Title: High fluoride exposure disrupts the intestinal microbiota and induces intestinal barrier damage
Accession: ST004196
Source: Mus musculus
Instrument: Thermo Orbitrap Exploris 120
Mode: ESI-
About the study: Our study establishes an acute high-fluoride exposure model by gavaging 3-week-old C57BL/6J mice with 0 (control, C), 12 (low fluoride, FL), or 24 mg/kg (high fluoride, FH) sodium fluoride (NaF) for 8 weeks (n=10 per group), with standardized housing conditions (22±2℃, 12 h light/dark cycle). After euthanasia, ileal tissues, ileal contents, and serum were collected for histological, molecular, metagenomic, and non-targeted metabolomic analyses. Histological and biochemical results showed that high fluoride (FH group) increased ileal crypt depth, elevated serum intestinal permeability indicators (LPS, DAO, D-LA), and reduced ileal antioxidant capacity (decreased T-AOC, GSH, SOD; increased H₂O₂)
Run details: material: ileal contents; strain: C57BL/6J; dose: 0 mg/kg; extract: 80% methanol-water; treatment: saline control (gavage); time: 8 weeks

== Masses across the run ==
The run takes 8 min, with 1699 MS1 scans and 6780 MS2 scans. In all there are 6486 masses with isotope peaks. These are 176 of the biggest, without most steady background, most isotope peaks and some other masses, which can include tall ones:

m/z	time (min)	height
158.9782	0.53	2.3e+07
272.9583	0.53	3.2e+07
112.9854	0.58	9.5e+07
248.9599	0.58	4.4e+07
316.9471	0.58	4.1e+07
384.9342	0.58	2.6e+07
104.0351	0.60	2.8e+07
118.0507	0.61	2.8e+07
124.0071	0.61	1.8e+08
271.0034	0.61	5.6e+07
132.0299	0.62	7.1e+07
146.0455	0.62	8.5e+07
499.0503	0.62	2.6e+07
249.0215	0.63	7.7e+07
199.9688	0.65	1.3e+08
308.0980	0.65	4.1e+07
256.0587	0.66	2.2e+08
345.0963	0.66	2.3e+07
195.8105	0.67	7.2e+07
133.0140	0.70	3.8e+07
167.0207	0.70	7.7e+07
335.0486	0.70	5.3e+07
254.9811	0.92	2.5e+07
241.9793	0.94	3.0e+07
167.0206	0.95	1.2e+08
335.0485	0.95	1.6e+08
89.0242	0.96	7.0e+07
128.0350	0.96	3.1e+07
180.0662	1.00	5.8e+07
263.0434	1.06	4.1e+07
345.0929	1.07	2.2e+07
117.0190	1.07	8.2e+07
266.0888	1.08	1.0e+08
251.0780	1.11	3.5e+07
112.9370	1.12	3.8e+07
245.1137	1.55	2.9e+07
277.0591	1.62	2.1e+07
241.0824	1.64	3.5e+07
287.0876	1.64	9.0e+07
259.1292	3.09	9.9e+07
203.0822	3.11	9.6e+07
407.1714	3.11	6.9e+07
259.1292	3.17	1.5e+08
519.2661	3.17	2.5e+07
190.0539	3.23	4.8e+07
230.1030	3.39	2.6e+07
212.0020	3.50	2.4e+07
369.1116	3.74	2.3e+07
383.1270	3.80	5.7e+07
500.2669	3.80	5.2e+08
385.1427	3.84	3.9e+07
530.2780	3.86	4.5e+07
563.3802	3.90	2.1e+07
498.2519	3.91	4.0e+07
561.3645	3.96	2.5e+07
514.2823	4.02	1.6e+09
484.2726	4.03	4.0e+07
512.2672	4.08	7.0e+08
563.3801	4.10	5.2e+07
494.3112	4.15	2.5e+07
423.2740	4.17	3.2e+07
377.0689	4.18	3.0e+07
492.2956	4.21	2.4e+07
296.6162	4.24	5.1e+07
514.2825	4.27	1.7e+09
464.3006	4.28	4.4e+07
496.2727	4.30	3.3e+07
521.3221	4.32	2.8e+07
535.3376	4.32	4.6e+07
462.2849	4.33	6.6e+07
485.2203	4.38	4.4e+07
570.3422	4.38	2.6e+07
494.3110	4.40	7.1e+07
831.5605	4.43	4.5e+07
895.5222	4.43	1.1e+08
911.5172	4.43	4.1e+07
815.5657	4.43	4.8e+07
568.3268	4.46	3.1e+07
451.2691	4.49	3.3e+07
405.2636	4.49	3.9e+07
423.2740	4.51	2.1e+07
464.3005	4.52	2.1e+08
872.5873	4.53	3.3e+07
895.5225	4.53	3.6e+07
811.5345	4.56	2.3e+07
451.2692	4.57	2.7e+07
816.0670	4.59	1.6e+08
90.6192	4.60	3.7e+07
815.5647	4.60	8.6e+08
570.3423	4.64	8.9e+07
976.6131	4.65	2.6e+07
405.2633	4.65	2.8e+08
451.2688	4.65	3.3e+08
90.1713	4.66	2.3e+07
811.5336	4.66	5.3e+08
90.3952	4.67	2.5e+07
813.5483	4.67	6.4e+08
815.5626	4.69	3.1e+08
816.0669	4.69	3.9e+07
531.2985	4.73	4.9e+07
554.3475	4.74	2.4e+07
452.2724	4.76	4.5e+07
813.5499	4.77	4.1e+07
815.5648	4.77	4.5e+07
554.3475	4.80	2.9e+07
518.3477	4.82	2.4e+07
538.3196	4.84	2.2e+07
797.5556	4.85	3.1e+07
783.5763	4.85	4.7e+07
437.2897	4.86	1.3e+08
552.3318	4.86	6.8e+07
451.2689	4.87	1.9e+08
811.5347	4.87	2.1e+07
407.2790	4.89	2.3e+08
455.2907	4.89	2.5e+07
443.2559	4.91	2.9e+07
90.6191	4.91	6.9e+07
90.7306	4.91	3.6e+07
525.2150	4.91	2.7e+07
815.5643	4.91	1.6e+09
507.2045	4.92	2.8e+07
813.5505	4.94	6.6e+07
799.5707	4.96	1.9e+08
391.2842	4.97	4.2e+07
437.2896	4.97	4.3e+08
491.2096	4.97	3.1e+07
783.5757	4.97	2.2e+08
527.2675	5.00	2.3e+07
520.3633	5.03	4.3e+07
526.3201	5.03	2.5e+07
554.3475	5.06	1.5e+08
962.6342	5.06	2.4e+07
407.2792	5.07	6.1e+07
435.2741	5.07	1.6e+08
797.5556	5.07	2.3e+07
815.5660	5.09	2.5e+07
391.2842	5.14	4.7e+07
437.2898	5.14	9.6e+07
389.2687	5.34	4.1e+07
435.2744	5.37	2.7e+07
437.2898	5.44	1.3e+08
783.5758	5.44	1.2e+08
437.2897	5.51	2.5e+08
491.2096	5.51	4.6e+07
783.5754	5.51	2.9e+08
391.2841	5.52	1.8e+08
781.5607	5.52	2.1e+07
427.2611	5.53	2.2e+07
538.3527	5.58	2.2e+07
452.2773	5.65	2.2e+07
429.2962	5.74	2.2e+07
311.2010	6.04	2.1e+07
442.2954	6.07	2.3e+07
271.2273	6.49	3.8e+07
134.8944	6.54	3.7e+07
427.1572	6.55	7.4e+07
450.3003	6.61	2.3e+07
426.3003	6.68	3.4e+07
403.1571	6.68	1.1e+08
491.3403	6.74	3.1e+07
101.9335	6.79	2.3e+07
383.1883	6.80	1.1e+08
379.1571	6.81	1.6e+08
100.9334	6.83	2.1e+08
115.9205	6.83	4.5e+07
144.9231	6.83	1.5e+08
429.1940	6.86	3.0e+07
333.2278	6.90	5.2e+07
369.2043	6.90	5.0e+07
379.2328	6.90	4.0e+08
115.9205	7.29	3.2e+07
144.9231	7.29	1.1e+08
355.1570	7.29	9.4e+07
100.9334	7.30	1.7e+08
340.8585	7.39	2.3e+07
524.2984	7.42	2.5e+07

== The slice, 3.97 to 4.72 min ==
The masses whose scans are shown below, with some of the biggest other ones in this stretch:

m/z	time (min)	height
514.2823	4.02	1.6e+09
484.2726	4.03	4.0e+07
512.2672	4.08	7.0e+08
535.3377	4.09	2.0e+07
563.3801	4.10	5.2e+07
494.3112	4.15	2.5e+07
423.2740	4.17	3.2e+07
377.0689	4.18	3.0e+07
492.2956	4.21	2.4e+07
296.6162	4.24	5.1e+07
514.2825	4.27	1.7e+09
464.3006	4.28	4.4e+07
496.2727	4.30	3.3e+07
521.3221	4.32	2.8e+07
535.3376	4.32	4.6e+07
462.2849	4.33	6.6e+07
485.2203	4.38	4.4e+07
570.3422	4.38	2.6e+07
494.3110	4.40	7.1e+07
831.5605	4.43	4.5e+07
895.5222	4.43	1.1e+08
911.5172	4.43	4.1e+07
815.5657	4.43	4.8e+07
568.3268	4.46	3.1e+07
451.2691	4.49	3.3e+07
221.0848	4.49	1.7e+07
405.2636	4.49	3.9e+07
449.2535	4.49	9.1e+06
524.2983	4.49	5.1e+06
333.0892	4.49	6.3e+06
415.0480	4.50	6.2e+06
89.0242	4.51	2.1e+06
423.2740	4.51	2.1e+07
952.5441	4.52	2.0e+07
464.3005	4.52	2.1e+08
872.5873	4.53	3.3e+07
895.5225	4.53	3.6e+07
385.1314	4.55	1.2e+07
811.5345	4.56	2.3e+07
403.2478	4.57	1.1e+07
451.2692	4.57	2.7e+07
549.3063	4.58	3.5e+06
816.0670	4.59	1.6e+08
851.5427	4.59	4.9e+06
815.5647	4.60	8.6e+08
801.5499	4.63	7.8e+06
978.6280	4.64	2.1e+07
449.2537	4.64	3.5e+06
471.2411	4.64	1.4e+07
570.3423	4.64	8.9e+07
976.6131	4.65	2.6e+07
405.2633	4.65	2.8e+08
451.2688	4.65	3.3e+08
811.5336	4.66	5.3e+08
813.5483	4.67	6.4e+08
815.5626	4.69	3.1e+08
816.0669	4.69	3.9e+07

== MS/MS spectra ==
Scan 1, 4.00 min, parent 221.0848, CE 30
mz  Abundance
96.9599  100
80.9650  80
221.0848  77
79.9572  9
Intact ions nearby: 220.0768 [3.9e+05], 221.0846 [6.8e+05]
Ion C9H17O4S-, likely [M-H]- of C9H18O4S; structure open.
Peaks:
80.9650 HO3S- loss of C9H16O
96.9599 HO4S- loss of C9H16
221.0848 precursor

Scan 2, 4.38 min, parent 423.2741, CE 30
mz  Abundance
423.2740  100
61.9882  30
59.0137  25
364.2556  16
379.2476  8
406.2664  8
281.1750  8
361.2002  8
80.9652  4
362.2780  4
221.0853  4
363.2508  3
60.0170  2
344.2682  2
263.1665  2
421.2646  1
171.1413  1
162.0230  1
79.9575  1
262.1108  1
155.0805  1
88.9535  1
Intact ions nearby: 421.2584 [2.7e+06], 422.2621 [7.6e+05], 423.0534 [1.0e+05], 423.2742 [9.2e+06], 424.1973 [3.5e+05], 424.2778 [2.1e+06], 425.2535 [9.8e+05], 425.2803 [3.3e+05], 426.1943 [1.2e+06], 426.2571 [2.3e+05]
Ion formula C24H39O6-; adduct and structure open. This scan alone may not settle the call.

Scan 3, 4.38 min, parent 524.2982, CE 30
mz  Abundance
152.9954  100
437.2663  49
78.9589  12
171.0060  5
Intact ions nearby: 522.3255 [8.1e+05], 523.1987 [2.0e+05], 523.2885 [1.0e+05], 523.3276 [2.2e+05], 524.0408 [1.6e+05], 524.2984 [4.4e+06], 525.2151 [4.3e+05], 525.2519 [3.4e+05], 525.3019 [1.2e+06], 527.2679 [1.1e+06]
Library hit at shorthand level: LPS 18:0 | C24H48NO9P | [M-H]-. Compound class: lysophosphatidylserine.
Peaks:
78.9589 O3P-
152.9954 C3H6O5P-
171.0060 C3H8O6P-
437.2663 C21H42O7P- loss of C3H5NO2

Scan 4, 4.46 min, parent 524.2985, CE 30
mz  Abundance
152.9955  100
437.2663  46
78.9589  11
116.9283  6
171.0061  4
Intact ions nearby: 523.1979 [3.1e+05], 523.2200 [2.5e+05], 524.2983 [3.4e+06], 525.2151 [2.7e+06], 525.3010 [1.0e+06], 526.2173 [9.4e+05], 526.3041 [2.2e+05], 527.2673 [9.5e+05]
LPS 18:0, C24H48NO9P, [M-H]- (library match). Class: lysophosphatidylserine.
Peaks:
78.9589 O3P-
152.9955 C3H6O5P-
171.0061 C3H8O6P-
437.2663 C21H42O7P- loss of C3H5NO2

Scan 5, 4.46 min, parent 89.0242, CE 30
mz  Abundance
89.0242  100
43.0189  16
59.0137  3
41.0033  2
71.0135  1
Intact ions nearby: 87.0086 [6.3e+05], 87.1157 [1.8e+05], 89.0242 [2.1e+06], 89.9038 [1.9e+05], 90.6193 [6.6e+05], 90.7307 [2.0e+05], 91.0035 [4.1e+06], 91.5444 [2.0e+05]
Ion formula C3H5O3-; adduct and structure open.
Peaks:
41.0033 C2HO- loss of CH4O2
43.0189 C2H3O- loss of CH2O2
59.0137 C2H3O2- loss of CH2O
71.0135 C3H3O2- loss of H2O
89.0242 precursor

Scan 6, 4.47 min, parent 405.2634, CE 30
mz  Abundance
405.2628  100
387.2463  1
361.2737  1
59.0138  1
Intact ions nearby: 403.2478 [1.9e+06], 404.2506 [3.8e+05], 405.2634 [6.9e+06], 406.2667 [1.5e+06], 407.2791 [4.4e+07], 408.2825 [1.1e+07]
Ion C24H37O5-, likely [M-H]- of C24H38O5; structure open.

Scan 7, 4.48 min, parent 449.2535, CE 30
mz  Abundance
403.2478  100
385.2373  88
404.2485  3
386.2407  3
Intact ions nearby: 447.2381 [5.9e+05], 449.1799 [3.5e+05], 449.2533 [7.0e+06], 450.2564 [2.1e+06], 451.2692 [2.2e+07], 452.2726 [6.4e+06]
Ion formula C25H37O7-; adduct and structure open. Class: Steroids and steroid derivatives.
Peaks:
385.2373 C24H33O4- loss of CH2O2 + H2O
403.2478 C24H35O5- loss of CH2O2

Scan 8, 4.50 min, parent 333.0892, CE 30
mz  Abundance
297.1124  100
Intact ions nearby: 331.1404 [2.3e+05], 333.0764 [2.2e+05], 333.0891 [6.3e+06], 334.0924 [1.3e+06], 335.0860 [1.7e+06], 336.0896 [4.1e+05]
Tentatively Enterolactone, O=C1OCC(Cc2cccc(O)c2)C1Cc1cccc(O)c1 (C18H18O4, [M+Cl]-).
Peaks:
297.1124 C18H17O4- loss of HCl
Possible structures for C18H18O4 [M+Cl]- (probability):
Enterolactone, O=C1OCC(Cc2cccc(O)c2)C1Cc1cccc(O)c1, p=0.68
3-[4-(3-phenylpropanoyloxy)phenyl]propanoic acid, O=C(O)CCc1ccc(OC(=O)CCc2ccccc2)cc1, p=0.03
none of these, p=0.29

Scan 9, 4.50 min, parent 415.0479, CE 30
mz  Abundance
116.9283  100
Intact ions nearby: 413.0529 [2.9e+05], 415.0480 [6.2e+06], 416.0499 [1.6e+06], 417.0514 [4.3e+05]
Reads as inorganic or metal-containing ion.

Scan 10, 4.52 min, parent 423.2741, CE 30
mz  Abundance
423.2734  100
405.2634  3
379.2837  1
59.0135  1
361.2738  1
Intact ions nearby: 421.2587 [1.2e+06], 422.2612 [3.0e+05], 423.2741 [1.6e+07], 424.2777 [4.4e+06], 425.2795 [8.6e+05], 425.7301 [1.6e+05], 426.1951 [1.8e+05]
Ion formula C24H39O6-; adduct and structure open.
Peaks:
59.0135 C2H3O2-
361.2738 C23H37O3- loss of CH2O3
379.2837 C23H39O4- loss of CO2
405.2634 C24H37O5- loss of H2O
423.2734 precursor

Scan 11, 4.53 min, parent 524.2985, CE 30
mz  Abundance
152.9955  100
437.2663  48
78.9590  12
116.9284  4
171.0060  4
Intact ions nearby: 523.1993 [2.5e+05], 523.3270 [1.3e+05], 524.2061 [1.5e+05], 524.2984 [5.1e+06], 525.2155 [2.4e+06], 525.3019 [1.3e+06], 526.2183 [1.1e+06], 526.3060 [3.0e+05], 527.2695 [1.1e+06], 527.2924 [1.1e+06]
Lipid LPS 18:0 (C24H48NO9P, [M-H]-), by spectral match. (lysophosphatidylserine).
Peaks:
78.9590 O3P-
152.9955 C3H6O5P-
171.0060 C3H8O6P-
437.2663 C21H42O7P- loss of C3H5NO2

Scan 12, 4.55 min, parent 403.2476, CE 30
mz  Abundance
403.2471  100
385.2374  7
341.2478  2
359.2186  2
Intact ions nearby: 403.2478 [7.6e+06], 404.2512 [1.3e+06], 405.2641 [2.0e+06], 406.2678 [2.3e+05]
Ion C24H35O5-, likely [M-H]- of C24H36O5; structure open.
Peaks:
341.2478 C23H33O2- loss of CH2O3
385.2374 C24H33O4- loss of H2O
403.2471 precursor
Possible structures for C24H36O5 [M-H]- (probability):
7alpha,12alpha-dihydroxy-3-oxochol-4-en-24-oate, CC(CCC(=O)O)C1CCC2C3C(O)CC4=CC(=O)CCC4(C)C3CC(O)C12C, p=0.10
C=C1C(=CC=C2CCCC3(C)C2CCC3C(C)CC(O)C(=O)O)CC(O)CC1O, p=0.10
3alpha,11-Dihydroxy-12-oxo-5beta-chol-9(11)-en-24-oic Acid, CC(CCC(=O)O)C1CCC2C3CCC4CC(O)CCC4(C)C3=C(O)C(=O)C12C, p=0.08
CC(CCC(=O)O)C1CC(=O)C2=C3CCC4CC(O)CCC4(C)C3CC(O)C21C, p=0.07
3alpha-Hydroxy-1,7-dioxo-5beta-cholan-24-oic Acid, CC(CCC(=O)O)C1CCC2C3C(=O)CC4CC(O)CC(=O)C4(C)C3CCC12C, p=0.05
none of these, p=0.60

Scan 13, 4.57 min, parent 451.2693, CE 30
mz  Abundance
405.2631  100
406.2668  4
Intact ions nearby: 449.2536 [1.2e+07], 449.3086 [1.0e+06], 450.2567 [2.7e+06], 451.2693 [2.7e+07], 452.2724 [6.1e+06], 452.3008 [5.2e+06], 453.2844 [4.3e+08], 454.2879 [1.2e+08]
Ion formula C25H39O7-; adduct and structure open. Class: Steroids and steroid derivatives.
Peaks:
405.2631 C24H37O5- loss of CH2O2

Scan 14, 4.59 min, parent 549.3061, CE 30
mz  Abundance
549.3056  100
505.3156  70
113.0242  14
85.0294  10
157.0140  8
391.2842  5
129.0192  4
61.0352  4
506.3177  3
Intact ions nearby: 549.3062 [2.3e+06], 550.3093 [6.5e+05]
Ion formula probably C30H45O9-.
Peaks:
85.0294 C4H5O2-
113.0242 C5H5O3-
129.0192 C5H5O4-
157.0140 C6H5O5-
391.2842 C24H39O4- loss of C6H6O5
505.3156 C29H45O7- loss of CO2
549.3056 precursor

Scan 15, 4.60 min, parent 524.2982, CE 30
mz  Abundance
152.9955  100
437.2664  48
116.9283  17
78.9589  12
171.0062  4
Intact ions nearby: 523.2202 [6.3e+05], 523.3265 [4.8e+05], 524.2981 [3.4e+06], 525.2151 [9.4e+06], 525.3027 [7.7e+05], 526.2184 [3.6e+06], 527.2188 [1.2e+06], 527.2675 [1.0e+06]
LPS 18:0, C24H48NO9P, [M-H]- (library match). (lysophosphatidylserine).
Peaks:
78.9589 O3P-
152.9955 C3H6O5P-
171.0062 C3H8O6P-
437.2664 C21H42O7P- loss of C3H5NO2

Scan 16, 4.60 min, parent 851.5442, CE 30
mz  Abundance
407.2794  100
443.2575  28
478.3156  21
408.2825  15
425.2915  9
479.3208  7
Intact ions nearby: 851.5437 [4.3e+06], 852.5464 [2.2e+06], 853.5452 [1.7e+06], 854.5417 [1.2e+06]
Ion formula C48H80ClO10-; adduct and structure open. This ion alone may not settle the call.
Peaks:
407.2794 C24H39O5-
443.2575 C30H35O3-

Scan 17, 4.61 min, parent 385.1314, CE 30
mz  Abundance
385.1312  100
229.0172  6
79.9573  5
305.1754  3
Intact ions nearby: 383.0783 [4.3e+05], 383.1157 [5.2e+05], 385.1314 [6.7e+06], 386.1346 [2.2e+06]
Ion C18H25O7S-, likely [M-H]- of C18H26O7S; structure open.
Peaks:
229.0172 C9H9O5S- loss of C9H16O2
305.1754 C18H25O4- loss of SO3
385.1312 precursor
Possible structures for C18H26O7S [M-H]- (probability):
Cc1c(OS(=O)(=O)O)cc2c(c1C)OC(C)(CCCC(C)C(=O)O)CC2 (in silico), p=0.20
none of these, p=0.80

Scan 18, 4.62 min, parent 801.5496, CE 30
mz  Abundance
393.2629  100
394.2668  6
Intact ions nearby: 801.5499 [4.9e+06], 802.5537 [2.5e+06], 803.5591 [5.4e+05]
Ion formula probably C47H77O10-. This ion alone may not settle the call.
Peaks:
393.2629 C23H37O5-

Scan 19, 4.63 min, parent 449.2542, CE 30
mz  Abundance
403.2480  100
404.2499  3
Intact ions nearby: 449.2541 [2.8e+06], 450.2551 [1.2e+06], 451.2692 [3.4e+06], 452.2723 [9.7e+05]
Ion formula C25H37O7-; adduct and structure open. Class: Steroids and steroid derivatives.
Peaks:
403.2480 C24H35O5- loss of CH2O2

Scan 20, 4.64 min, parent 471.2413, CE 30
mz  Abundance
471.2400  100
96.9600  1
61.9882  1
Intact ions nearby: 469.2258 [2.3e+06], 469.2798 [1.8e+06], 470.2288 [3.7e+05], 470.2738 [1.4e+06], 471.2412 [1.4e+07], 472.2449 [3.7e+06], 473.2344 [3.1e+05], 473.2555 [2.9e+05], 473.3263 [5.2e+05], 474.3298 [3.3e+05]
Ion formula C24H39O7S-; adduct and structure open. Class: Steroids and steroid derivatives.
Peaks:
96.9600 HO4S-
471.2400 precursor

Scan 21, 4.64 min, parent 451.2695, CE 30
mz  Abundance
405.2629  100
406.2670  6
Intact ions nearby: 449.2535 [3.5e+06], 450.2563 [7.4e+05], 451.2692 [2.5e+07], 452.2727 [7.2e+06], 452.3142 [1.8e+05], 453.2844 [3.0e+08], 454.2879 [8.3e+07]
Ion formula C25H39O7-; adduct and structure open.
Peaks:
405.2629 C24H37O5- loss of CH2O2

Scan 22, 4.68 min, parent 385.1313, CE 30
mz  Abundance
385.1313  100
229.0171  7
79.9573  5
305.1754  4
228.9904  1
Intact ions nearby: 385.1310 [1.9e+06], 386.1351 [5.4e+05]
Ion C18H25O7S-, likely [M-H]- of C18H26O7S; structure open. Class: Benzopyrans.
Peaks:
229.0171 C9H9O5S- loss of C9H16O2
305.1754 C18H25O4- loss of SO3
385.1313 precursor
Possible structures for C18H26O7S [M-H]- (probability):
Cc1c(OS(=O)(=O)O)cc2c(c1C)OC(C)(CCCC(C)C(=O)O)CC2 (in silico), p=0.20
none of these, p=0.80

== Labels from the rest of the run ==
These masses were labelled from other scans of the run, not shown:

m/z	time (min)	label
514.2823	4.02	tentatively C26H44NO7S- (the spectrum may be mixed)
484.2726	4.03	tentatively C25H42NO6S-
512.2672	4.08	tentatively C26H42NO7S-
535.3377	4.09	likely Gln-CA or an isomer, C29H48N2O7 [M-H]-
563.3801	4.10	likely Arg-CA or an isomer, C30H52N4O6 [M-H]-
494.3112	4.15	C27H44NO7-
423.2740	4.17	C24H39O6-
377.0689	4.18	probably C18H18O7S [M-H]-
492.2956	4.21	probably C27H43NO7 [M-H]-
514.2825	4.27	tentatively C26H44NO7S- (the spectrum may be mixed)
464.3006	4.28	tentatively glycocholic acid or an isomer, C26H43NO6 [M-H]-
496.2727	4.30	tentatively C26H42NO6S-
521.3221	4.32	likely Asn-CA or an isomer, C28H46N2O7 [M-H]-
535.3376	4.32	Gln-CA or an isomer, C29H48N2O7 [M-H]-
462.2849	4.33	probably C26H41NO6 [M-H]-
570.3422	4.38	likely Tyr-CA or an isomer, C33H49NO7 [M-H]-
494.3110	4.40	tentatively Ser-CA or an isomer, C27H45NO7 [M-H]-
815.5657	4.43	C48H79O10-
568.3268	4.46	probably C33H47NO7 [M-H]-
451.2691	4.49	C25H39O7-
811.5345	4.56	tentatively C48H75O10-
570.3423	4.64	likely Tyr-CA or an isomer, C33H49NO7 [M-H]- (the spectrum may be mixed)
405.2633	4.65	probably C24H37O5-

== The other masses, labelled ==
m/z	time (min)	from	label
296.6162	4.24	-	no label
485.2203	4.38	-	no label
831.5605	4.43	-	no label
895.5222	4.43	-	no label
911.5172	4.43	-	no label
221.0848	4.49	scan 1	probably C9H18O4S [M-H]-
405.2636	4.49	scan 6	probably C24H38O5 [M-H]-
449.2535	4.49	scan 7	C25H37O7-
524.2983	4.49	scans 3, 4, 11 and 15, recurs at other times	putatively LPS 18:0, C24H48NO9P [M-H]- (perhaps background, or a peak's tail)
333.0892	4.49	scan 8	tentatively Enterolactone, C18H18O4 [M+Cl]-
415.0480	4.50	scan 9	probably an inorganic or metal-containing ion
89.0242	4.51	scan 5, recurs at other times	C3H5O3- (perhaps background, or a peak's tail)
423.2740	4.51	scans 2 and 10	probably C24H39O6-
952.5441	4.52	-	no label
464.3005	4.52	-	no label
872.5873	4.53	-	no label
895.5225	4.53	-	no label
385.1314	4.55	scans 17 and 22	probably C18H26O7S [M-H]-
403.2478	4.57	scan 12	probably C24H36O5 [M-H]-
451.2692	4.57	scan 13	C25H39O7-
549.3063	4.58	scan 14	tentatively C30H45O9-
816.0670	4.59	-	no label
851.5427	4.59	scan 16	probably C48H80ClO10-
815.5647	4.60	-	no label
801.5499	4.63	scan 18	tentatively C47H77O10-
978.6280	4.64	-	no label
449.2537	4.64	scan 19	C25H37O7-
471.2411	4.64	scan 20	C24H39O7S-
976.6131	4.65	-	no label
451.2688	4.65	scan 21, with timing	probably [M+HCOO]- of the molecule that gives 405.2633 (C24H38O5)
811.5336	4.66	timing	probably [2M-H]- of the molecule that gives 405.2633 (C24H38O5)
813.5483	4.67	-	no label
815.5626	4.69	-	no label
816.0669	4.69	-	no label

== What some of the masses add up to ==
- At 4.65 min, 3 masses probably come from one molecule, C24H38O5: 405.2633 [M-H]-, 451.2688 [M+HCOO]- and 811.5336 [2M-H]-.